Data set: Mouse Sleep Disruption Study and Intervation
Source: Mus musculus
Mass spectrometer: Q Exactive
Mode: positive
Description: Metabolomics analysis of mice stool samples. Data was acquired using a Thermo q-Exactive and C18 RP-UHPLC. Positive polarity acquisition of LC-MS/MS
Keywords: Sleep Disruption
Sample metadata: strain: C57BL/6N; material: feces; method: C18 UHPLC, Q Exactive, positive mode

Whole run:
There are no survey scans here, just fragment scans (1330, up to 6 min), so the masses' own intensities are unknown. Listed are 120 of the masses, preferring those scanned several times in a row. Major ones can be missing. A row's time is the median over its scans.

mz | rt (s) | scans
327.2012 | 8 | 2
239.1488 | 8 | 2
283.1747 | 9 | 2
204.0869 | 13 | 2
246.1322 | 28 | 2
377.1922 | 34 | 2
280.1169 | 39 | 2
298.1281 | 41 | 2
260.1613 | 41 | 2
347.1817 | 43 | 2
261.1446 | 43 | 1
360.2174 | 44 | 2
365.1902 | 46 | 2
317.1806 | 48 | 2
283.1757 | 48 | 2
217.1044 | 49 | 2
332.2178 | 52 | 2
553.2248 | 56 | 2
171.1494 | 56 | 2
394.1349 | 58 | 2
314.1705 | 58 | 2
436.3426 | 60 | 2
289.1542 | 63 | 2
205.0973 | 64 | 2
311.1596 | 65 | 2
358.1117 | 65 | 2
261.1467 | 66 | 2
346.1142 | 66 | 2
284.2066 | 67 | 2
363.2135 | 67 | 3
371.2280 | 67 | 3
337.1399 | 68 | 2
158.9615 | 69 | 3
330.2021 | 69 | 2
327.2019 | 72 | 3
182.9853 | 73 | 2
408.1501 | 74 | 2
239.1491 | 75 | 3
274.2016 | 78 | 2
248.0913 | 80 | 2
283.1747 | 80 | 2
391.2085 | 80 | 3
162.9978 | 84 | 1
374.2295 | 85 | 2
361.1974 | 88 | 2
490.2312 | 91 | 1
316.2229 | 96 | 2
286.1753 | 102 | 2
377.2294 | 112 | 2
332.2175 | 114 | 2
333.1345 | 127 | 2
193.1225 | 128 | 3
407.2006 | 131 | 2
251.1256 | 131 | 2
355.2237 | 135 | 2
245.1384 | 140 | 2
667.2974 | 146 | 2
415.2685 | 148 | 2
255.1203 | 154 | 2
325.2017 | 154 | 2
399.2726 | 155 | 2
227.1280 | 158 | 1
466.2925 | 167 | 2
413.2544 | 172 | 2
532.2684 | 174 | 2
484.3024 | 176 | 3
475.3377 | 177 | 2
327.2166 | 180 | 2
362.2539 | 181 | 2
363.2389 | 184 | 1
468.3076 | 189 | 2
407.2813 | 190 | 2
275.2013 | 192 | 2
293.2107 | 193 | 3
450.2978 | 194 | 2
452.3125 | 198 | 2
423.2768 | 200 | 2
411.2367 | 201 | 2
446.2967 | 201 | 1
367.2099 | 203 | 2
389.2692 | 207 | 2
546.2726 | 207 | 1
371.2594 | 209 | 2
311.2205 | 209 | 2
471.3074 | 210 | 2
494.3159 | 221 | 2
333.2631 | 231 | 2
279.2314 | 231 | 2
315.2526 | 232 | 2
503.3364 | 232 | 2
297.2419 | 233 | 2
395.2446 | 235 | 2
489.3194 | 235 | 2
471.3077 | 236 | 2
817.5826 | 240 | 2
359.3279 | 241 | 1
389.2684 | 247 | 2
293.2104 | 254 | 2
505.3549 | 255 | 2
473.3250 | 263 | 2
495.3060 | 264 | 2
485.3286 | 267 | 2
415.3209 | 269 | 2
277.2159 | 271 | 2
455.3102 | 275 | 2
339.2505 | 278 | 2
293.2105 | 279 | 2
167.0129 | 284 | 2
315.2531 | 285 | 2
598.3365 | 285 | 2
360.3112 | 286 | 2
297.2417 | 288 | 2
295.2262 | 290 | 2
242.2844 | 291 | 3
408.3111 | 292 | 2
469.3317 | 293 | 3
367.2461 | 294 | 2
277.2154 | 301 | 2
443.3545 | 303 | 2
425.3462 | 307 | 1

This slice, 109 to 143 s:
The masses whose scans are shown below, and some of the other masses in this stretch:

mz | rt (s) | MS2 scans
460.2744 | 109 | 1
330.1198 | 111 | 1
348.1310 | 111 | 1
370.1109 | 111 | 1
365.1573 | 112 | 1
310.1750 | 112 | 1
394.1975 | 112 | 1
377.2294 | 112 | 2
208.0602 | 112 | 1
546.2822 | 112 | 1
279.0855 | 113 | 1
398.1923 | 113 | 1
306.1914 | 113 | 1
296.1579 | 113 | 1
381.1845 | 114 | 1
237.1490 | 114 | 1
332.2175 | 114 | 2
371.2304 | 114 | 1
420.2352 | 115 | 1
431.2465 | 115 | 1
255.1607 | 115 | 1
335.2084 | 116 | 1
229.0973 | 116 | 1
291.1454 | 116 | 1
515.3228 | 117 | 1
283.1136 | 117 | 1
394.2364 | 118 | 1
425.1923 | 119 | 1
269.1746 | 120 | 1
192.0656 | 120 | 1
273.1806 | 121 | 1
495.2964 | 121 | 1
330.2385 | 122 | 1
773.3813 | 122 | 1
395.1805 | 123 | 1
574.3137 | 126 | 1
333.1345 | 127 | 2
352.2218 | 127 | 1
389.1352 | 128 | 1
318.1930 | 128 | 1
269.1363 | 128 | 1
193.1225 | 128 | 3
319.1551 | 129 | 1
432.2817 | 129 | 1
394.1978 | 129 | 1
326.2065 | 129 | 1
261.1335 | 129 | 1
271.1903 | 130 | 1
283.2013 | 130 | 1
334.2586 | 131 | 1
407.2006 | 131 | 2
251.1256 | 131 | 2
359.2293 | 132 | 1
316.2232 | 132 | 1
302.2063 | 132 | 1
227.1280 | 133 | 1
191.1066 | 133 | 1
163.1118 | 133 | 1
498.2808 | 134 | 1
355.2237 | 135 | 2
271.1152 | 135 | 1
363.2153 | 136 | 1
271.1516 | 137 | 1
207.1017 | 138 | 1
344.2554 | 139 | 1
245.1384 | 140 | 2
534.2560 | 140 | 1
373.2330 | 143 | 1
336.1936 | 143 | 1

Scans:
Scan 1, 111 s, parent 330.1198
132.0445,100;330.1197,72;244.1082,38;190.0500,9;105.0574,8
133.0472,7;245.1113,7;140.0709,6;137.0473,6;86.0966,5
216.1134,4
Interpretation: Fragments with one fitting formula: 140.0709 C7H10NO2+, 86.0966 C5H12N+.

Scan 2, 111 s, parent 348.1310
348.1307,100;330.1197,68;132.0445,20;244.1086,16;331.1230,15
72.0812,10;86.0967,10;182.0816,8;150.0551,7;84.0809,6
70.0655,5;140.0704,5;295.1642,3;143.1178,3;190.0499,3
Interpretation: Mass differences fit H2O to 330.1197. Fragments with one fitting formula: 86.0967 C5H12N+, 84.0809 C5H10N+, 72.0812 C4H10N+, 70.0655 C4H8N+.

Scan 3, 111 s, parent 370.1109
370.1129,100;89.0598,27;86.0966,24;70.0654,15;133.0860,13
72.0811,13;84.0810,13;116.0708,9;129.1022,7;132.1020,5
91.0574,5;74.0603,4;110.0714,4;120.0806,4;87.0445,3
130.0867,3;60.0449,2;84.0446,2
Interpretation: Fragments with one fitting formula: 133.0860 C6H13O3+, 130.0867 C6H12NO2+, 120.0806 C8H10N+, 116.0708 C5H10NO2+, 110.0714 C5H8N3+, 89.0598 C4H9O2+, 87.0445 C4H7O2+, 86.0966 C5H12N+, 84.0810 C5H10N+, 84.0446 C4H6NO+, 74.0603 C3H8NO+, 72.0811 C4H10N+, 70.0654 C4H8N+, 60.0449 C2H6NO+.

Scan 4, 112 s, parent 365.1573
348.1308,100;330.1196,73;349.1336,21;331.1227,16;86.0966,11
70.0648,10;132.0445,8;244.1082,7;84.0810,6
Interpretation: Mass differences fit NH3 to 348.1308, H2O + NH3 to 330.1196. Fragments with one fitting formula: 86.0966 C5H12N+, 84.0810 C5H10N+, 70.0648 C4H8N+.

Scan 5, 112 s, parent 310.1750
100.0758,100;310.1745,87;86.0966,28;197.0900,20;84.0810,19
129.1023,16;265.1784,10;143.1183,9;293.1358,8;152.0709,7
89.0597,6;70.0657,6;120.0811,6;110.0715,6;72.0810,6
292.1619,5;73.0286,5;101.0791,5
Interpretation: Tentative composition C13H25N3NaO4+.
Fragment ions:
70.0657: C4H8N+
72.0810: C4H10N+
73.0286: C3H5O2+
84.0810: C5H10N+
86.0966: C5H12N+
89.0597: C4H9O2+
100.0758: C5H10NO+
110.0715: C5H8N3+
120.0811: C8H10N+
129.1023: C6H13N2O+
143.1183: C7H15N2O+
152.0709: C8H10NO2+
197.0900: C7H14N2NaO3+
310.1745: C13H25N3NaO4+ precursor

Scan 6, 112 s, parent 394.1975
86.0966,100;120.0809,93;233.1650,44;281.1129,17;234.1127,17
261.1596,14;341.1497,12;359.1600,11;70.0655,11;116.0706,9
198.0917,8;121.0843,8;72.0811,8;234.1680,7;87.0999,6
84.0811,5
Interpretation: Tentatively Ile-Phe-Asp, CCC(C)C(N)C(=O)NC(Cc1ccccc1)C(=O)NC(CC(=O)O)C(=O)O or a related isomer (C19H27N3O6, [M+H]+). Likely class: Carboxylic acids and derivatives.
Fragment ions:
70.0655: C4H8N+
72.0811: C4H10N+
84.0811: C5H10N+
86.0966: C5H12N+
116.0706: C5H10NO2+
120.0809: C8H10N+
198.0917: C13H12NO+
233.1650: C14H21N2O+
234.1127: C13H16NO3+
261.1596: C15H21N2O2+
281.1129: C13H17N2O5+
341.1497: C19H21N2O4+
359.1600: C19H23N2O5+

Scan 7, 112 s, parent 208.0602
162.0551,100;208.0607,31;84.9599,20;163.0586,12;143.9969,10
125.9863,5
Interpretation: Ion C10H10NO4+, likely [M+H]+ of C10H9NO4; structure open. This scan alone may not settle the call.
Fragment ions:
162.0551: C9H8NO2+
208.0607: C10H10NO4+ precursor

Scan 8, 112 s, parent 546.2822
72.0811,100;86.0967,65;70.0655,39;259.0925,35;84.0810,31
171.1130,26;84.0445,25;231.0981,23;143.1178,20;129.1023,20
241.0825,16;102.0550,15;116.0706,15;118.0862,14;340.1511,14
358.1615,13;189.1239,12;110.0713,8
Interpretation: Tentative composition C26H45NO9P+. The call may need more than this one scan.
Fragment ions:
70.0655: C4H8N+
72.0811: C4H10N+
84.0445: C4H6NO+
84.0810: C5H10N+
86.0967: C5H12N+
102.0550: C4H8NO2+
116.0706: C5H10NO2+
118.0862: C5H12NO2+
340.1511: C13H27NO7P+
358.1615: C13H29NO8P+

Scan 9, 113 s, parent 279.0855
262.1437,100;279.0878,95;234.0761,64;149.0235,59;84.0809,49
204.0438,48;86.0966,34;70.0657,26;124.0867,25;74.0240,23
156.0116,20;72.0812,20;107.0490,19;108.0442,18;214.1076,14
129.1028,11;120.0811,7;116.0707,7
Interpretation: Fragments with one fitting formula: 129.1028 C6H13N2O+, 124.0867 C6H10N3+, 120.0811 C8H10N+, 116.0707 C5H10NO2+, 86.0966 C5H12N+, 84.0809 C5H10N+, 74.0240 C2H4NO2+, 72.0812 C4H10N+, 70.0657 C4H8N+.

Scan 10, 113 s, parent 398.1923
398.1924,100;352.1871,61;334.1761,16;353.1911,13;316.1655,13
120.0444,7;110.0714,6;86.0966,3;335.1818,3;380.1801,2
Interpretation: Tentative composition C18H28N3O7+.
Fragment ions:
86.0966: C5H12N+
110.0714: C5H8N3+
120.0444: C7H6NO+
316.1655: C17H22N3O3+
334.1761: C17H24N3O4+
352.1871: C17H26N3O5+
380.1801: C18H26N3O6+
398.1924: C18H28N3O7+ precursor

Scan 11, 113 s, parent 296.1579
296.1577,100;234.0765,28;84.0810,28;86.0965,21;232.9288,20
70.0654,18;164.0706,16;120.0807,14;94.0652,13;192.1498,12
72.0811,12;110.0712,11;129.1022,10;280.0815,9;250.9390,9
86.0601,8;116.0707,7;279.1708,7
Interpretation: Fragments with one fitting formula: 116.0707 C5H10NO2+, 110.0712 C5H8N3+, 94.0652 C6H8N+, 86.0965 C5H12N+, 86.0601 C4H8NO+, 84.0810 C5H10N+, 72.0811 C4H10N+, 70.0654 C4H8N+.

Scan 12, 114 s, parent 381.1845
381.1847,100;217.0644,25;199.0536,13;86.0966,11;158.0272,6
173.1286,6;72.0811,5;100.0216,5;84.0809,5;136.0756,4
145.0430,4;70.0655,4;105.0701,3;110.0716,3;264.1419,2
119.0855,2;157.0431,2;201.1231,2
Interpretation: Ranked ion formulas (unconfirmed): C19H29N2O4S+ 0.52. If right, neutral C19H28N2O4S, [M+H]+. If C19H29N2O4S+: peaks explained: 264.1419 C15H22NOS+, 217.0644 C8H13N2O3S+, 201.1231 C9H17N2O3+, 173.1286 C8H17N2O2+, 158.0272 C6H8NO2S+, 157.0431 C6H9N2OS+, 145.0430 C5H9N2OS+, 136.0756 C8H10NO+, 119.0855 C9H11+, 105.0701 C8H9+, 100.0216 C4H6NS+, 86.0966 C5H12N+, 84.0809 C5H10N+, 72.0811 C4H10N+, 70.0655 C4H8N+.

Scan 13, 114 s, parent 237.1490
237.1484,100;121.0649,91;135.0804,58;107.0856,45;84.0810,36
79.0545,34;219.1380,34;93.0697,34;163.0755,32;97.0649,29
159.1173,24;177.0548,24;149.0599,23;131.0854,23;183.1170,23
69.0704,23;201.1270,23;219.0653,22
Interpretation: Mass differences fit H2O to 219.1380, 2 H2O to 201.1270, 3 H2O to 183.1170. Fragments with one fitting formula: 159.1173 C12H15+, 131.0854 C10H11+, 121.0649 C8H9O+, 107.0856 C8H11+, 97.0649 C6H9O+, 93.0697 C7H9+, 84.0810 C5H10N+, 79.0545 C6H7+, 69.0704 C5H9+.

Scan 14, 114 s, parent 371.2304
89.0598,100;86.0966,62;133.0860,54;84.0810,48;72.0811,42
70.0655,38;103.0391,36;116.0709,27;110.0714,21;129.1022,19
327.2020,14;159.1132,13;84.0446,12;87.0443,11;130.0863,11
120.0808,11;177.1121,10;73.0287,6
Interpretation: Ion C17H31N4O5+, likely [M+H]+ of C17H30N4O5; structure open. This scan alone may not settle the call.
Candidates for C17H30N4O5 [M+H]+, with the chance of each:
CC(C)C(N)C(=O)NCC(=O)NC(C(=O)N1CCCC1C(=O)O)C(C)C (in silico), p=0.12
CC(C)C(NC(=O)CN)C(=O)NC(C(=O)N1CCCC1C(=O)O)C(C)C (in silico), p=0.03
none of these, p=0.85
Fragment ions:
70.0655: C4H8N+
72.0811: C4H10N+
73.0287: C3H5O2+
84.0446: C4H6NO+
84.0810: C5H10N+
86.0966: C5H12N+
87.0443: C4H7O2+
103.0391: C4H7O3+
110.0714: C5H8N3+
116.0709: C5H10NO2+
120.0808: C8H10N+
129.1022: C6H13N2O+
130.0863: C6H12NO2+
159.1132: C7H15N2O2+
327.2020: C15H27N4O4+

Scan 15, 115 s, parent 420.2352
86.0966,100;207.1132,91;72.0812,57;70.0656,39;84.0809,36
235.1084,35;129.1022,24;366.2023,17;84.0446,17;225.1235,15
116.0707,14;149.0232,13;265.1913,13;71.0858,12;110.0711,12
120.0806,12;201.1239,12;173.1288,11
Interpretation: Mass differences fit 3 H2O to 366.2023. Fragments with one fitting formula: 173.1288 C8H17N2O2+, 120.0806 C8H10N+, 116.0707 C5H10NO2+, 110.0711 C5H8N3+, 86.0966 C5H12N+, 84.0809 C5H10N+, 84.0446 C4H6NO+, 72.0812 C4H10N+, 71.0858 C5H11+, 70.0656 C4H8N+.

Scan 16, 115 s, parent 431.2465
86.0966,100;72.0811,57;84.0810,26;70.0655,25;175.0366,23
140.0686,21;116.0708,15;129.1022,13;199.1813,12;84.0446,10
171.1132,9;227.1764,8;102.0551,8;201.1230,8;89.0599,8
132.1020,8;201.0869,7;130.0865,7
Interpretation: Fragments with one fitting formula: 171.1132 C8H15N2O2+, 130.0865 C6H12NO2+, 116.0708 C5H10NO2+, 102.0551 C4H8NO2+, 89.0599 C4H9O2+, 86.0966 C5H12N+, 84.0810 C5H10N+, 84.0446 C4H6NO+, 72.0811 C4H10N+, 70.0655 C4H8N+.

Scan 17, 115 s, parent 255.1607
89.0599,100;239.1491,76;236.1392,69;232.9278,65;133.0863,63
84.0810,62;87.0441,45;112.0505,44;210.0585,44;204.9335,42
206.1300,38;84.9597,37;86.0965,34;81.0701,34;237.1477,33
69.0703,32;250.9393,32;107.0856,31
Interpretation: Fragments with one fitting formula: 133.0863 C6H13O3+, 107.0856 C8H11+, 89.0599 C4H9O2+, 87.0441 C4H7O2+, 86.0965 C5H12N+, 84.0810 C5H10N+, 81.0701 C6H9+, 69.0703 C5H9+.

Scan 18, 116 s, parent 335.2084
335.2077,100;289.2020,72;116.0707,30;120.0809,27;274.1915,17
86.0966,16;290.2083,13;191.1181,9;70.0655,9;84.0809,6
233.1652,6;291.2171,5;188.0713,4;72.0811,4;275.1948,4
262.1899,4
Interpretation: Mass differences fit CH2O2 to 289.2020. Ranked ion formulas (unconfirmed): C17H27N4O3+ 0.64. If right, neutral C17H26N4O3, [M+H]+. If C17H27N4O3+: peaks explained: 291.2171 C16H27N4O+, 289.2020 C16H25N4O+, 274.1915 C16H24N3O+, 233.1652 C14H21N2O+, 191.1181 C11H15N2O+, 188.0713 C11H10NO2+, 120.0809 C8H10N+, 116.0707 C5H10NO2+, 86.0966 C5H12N+, 84.0809 C5H10N+, 72.0811 C4H10N+, 70.0655 C4H8N+.

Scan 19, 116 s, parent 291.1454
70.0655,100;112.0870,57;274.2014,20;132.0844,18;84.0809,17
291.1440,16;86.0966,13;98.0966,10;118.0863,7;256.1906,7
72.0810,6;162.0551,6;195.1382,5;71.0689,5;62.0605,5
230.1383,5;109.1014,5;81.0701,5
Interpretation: Tentative composition C14H19N4O3+. The call may need more than this one scan.
Candidates for C14H18N4O3 [M+H]+, with the chance of each:
N=C(N)NCC(O)CC(=O)NC(=O)C=Cc1ccccc1 (in silico), p=0.13
none of these, p=0.87
Fragment ions:
62.0605: C2H8NO+
70.0655: C4H8N+
72.0810: C4H10N+
81.0701: C6H9+
84.0809: C5H10N+
86.0966: C5H12N+
98.0966: C6H12N+
109.1014: C8H13+
112.0870: C5H10N3+
118.0863: C5H12NO2+
162.0551: C9H8NO2+
195.1382: C12H19O2+
291.1440: C14H19N4O3+ precursor

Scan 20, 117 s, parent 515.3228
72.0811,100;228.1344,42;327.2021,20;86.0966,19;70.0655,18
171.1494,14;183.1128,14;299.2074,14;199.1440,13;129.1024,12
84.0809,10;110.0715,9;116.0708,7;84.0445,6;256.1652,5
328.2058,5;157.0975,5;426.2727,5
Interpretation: Fragments with one fitting formula: 171.1494 C9H19N2O+, 129.1024 C6H13N2O+, 116.0708 C5H10NO2+, 86.0966 C5H12N+, 84.0809 C5H10N+, 84.0445 C4H6NO+, 72.0811 C4H10N+, 70.0655 C4H8N+. Ranked ion formulas (unconfirmed): C28H43N4O5+ 0.13.

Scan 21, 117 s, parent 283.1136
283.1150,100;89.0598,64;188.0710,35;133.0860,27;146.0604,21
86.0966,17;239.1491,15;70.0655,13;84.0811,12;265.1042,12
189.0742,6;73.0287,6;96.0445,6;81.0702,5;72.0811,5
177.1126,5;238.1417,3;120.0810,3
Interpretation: Mass differences fit H2O to 265.1042. Fragments with one fitting formula: 89.0598 C4H9O2+, 81.0702 C6H9+, 73.0287 C3H5O2+, 72.0811 C4H10N+, 70.0655 C4H8N+.

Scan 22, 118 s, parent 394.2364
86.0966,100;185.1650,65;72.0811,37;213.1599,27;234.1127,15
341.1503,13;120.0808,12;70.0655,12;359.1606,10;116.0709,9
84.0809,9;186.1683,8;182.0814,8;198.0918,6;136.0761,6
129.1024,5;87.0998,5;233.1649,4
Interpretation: Ion C20H32N3O5+, likely [M+H]+ of C20H31N3O5; structure open. Likely class: Polypeptides.
Candidates for C20H31N3O5 [M+H]+, with the chance of each:
Ile-Val-Tyr, CCC(C)C(N)C(=O)NC(C(=O)NC(Cc1ccc(O)cc1)C(=O)O)C(C)C, p=0.06
Val-Ile-Tyr, CCC(C)C(NC(=O)C(N)C(C)C)C(=O)NC(Cc1ccc(O)cc1)C(=O)O, p=0.05
none of these, p=0.89
Fragment ions:
70.0655: C4H8N+
72.0811: C4H10N+
84.0809: C5H10N+
86.0966: C5H12N+
116.0709: C5H10NO2+
120.0808: C8H10N+
129.1024: C6H13N2O+
136.0761: C8H10NO+
182.0814: C9H12NO3+
185.1650: C10H21N2O+
198.0918: C13H12NO+
213.1599: C11H21N2O2+
233.1649: C14H21N2O+
234.1127: C13H16NO3+

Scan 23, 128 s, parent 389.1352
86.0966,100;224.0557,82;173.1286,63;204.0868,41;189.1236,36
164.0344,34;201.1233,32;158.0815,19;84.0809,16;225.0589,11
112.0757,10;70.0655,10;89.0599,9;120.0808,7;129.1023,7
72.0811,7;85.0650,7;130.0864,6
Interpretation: Fragments with one fitting formula: 158.0815 C7H12NO3+, 130.0864 C6H12NO2+, 120.0808 C8H10N+, 89.0599 C4H9O2+, 86.0966 C5H12N+, 85.0650 C5H9O+, 84.0809 C5H10N+, 72.0811 C4H10N+, 70.0655 C4H8N+. Ranked ion formulas (unconfirmed): C19H21N2O7+ 0.34.

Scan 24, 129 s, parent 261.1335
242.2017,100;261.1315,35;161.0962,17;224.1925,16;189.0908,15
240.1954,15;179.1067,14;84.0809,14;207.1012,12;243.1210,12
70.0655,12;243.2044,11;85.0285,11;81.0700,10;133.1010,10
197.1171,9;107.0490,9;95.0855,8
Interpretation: Mass differences fit 3 H2O to 207.1012. Fragments with one fitting formula: 95.0855 C7H11+, 85.0285 C4H5O2+, 84.0809 C5H10N+, 81.0700 C6H9+, 70.0655 C4H8N+.

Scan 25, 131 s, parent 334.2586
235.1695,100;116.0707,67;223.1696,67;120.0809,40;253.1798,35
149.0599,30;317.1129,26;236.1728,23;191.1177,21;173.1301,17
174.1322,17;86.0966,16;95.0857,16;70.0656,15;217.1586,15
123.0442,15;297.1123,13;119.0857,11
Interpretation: Tentative composition C17H36NO5+.
Fragment ions:
95.0857: C7H11+
119.0857: C9H11+
123.0442: C7H7O2+
149.0599: C9H9O2+
217.1586: C15H21O+
223.1696: C14H23O2+
235.1695: C15H23O2+
253.1798: C15H25O3+

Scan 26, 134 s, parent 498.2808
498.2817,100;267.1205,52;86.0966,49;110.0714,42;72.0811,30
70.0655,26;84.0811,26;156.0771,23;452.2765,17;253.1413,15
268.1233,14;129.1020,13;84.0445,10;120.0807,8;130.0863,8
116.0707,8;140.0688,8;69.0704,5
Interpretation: Mass differences fit CH2O2 to 452.2765. Ranked ion formulas (unconfirmed): C24H40N3O8+ 0.68. If right, neutral C24H39N3O8, [M+H]+. If C24H40N3O8+: assigned product ions: 452.2765 C23H38N3O6+, 156.0771 C6H10N3O2+, 130.0863 C6H12NO2+, 129.1020 C6H13N2O+, 120.0807 C8H10N+, 116.0707 C5H10NO2+, 110.0714 C5H8N3+, 86.0966 C5H12N+, 84.0811 C5H10N+, 84.0445 C4H6NO+, 72.0811 C4H10N+, 70.0655 C4H8N+, 69.0704 C5H9+.

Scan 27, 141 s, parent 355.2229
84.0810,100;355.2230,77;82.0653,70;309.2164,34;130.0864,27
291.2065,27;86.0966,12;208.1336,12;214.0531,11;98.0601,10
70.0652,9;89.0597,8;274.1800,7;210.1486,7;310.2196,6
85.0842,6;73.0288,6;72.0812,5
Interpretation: Tentative composition C18H31N2O5+.
Fragment ions:
70.0652: C4H8N+
72.0812: C4H10N+
73.0288: C3H5O2+
82.0653: C5H8N+
84.0810: C5H10N+
86.0966: C5H12N+
98.0601: C5H8NO+
130.0864: C6H12NO2+
208.1336: C12H18NO2+
210.1486: C12H20NO2+
274.1800: C17H24NO2+
291.2065: C17H27N2O2+
309.2164: C17H29N2O3+
355.2230: C18H31N2O5+ precursor

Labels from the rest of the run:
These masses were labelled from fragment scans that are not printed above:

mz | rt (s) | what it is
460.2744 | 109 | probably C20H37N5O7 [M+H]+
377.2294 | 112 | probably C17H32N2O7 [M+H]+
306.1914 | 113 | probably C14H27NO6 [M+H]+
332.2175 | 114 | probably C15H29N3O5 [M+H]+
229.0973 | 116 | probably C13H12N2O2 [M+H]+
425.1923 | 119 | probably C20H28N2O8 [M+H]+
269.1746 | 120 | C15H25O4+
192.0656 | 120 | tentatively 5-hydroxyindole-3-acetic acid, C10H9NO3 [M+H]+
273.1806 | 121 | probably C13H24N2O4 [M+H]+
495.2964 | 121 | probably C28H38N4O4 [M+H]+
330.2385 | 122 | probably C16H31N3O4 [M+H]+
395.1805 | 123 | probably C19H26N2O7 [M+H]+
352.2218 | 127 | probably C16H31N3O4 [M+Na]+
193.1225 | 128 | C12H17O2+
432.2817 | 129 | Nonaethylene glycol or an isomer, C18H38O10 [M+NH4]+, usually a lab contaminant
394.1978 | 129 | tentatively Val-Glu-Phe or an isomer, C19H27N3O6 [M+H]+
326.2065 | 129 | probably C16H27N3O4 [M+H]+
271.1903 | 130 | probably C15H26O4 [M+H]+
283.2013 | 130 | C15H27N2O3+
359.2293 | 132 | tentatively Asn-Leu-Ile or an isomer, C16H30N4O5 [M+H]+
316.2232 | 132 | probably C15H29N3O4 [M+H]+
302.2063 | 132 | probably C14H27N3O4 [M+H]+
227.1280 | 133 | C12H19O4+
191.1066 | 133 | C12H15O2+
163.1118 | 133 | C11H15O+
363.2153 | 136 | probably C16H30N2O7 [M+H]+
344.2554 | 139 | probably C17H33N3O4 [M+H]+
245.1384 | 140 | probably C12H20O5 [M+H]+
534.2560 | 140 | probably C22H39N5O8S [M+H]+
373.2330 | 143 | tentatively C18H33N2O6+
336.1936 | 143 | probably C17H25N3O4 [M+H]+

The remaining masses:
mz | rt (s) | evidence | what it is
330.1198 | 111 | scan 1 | unknown
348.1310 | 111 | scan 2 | unknown
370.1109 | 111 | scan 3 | unknown
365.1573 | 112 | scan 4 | unknown
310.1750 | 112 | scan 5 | tentatively C13H25N3NaO4+
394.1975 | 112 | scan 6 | tentatively Ile-Phe-Asp or an isomer, C19H27N3O6 [M+H]+
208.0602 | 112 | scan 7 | probably C10H9NO4 [M+H]+
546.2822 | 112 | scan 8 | tentatively C26H45NO9P+
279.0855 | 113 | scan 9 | unknown
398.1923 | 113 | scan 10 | tentatively C18H28N3O7+
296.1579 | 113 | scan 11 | unknown
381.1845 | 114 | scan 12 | unknown
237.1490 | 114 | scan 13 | unknown
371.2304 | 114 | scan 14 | probably C17H30N4O5 [M+H]+
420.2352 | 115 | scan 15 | unknown
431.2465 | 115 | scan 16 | unknown
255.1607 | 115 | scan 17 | unknown
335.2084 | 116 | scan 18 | unknown
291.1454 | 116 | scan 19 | tentatively C14H19N4O3+
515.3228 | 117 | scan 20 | unknown
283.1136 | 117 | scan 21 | unknown
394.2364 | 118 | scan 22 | probably C20H31N3O5 [M+H]+
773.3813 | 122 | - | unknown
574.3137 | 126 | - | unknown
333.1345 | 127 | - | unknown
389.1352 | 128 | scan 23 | unknown
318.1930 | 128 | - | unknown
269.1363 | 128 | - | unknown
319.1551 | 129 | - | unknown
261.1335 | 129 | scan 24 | unknown
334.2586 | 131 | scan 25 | tentatively C17H36NO5+
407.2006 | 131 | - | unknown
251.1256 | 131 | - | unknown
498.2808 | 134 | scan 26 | unknown
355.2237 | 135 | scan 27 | tentatively C18H31N2O5+
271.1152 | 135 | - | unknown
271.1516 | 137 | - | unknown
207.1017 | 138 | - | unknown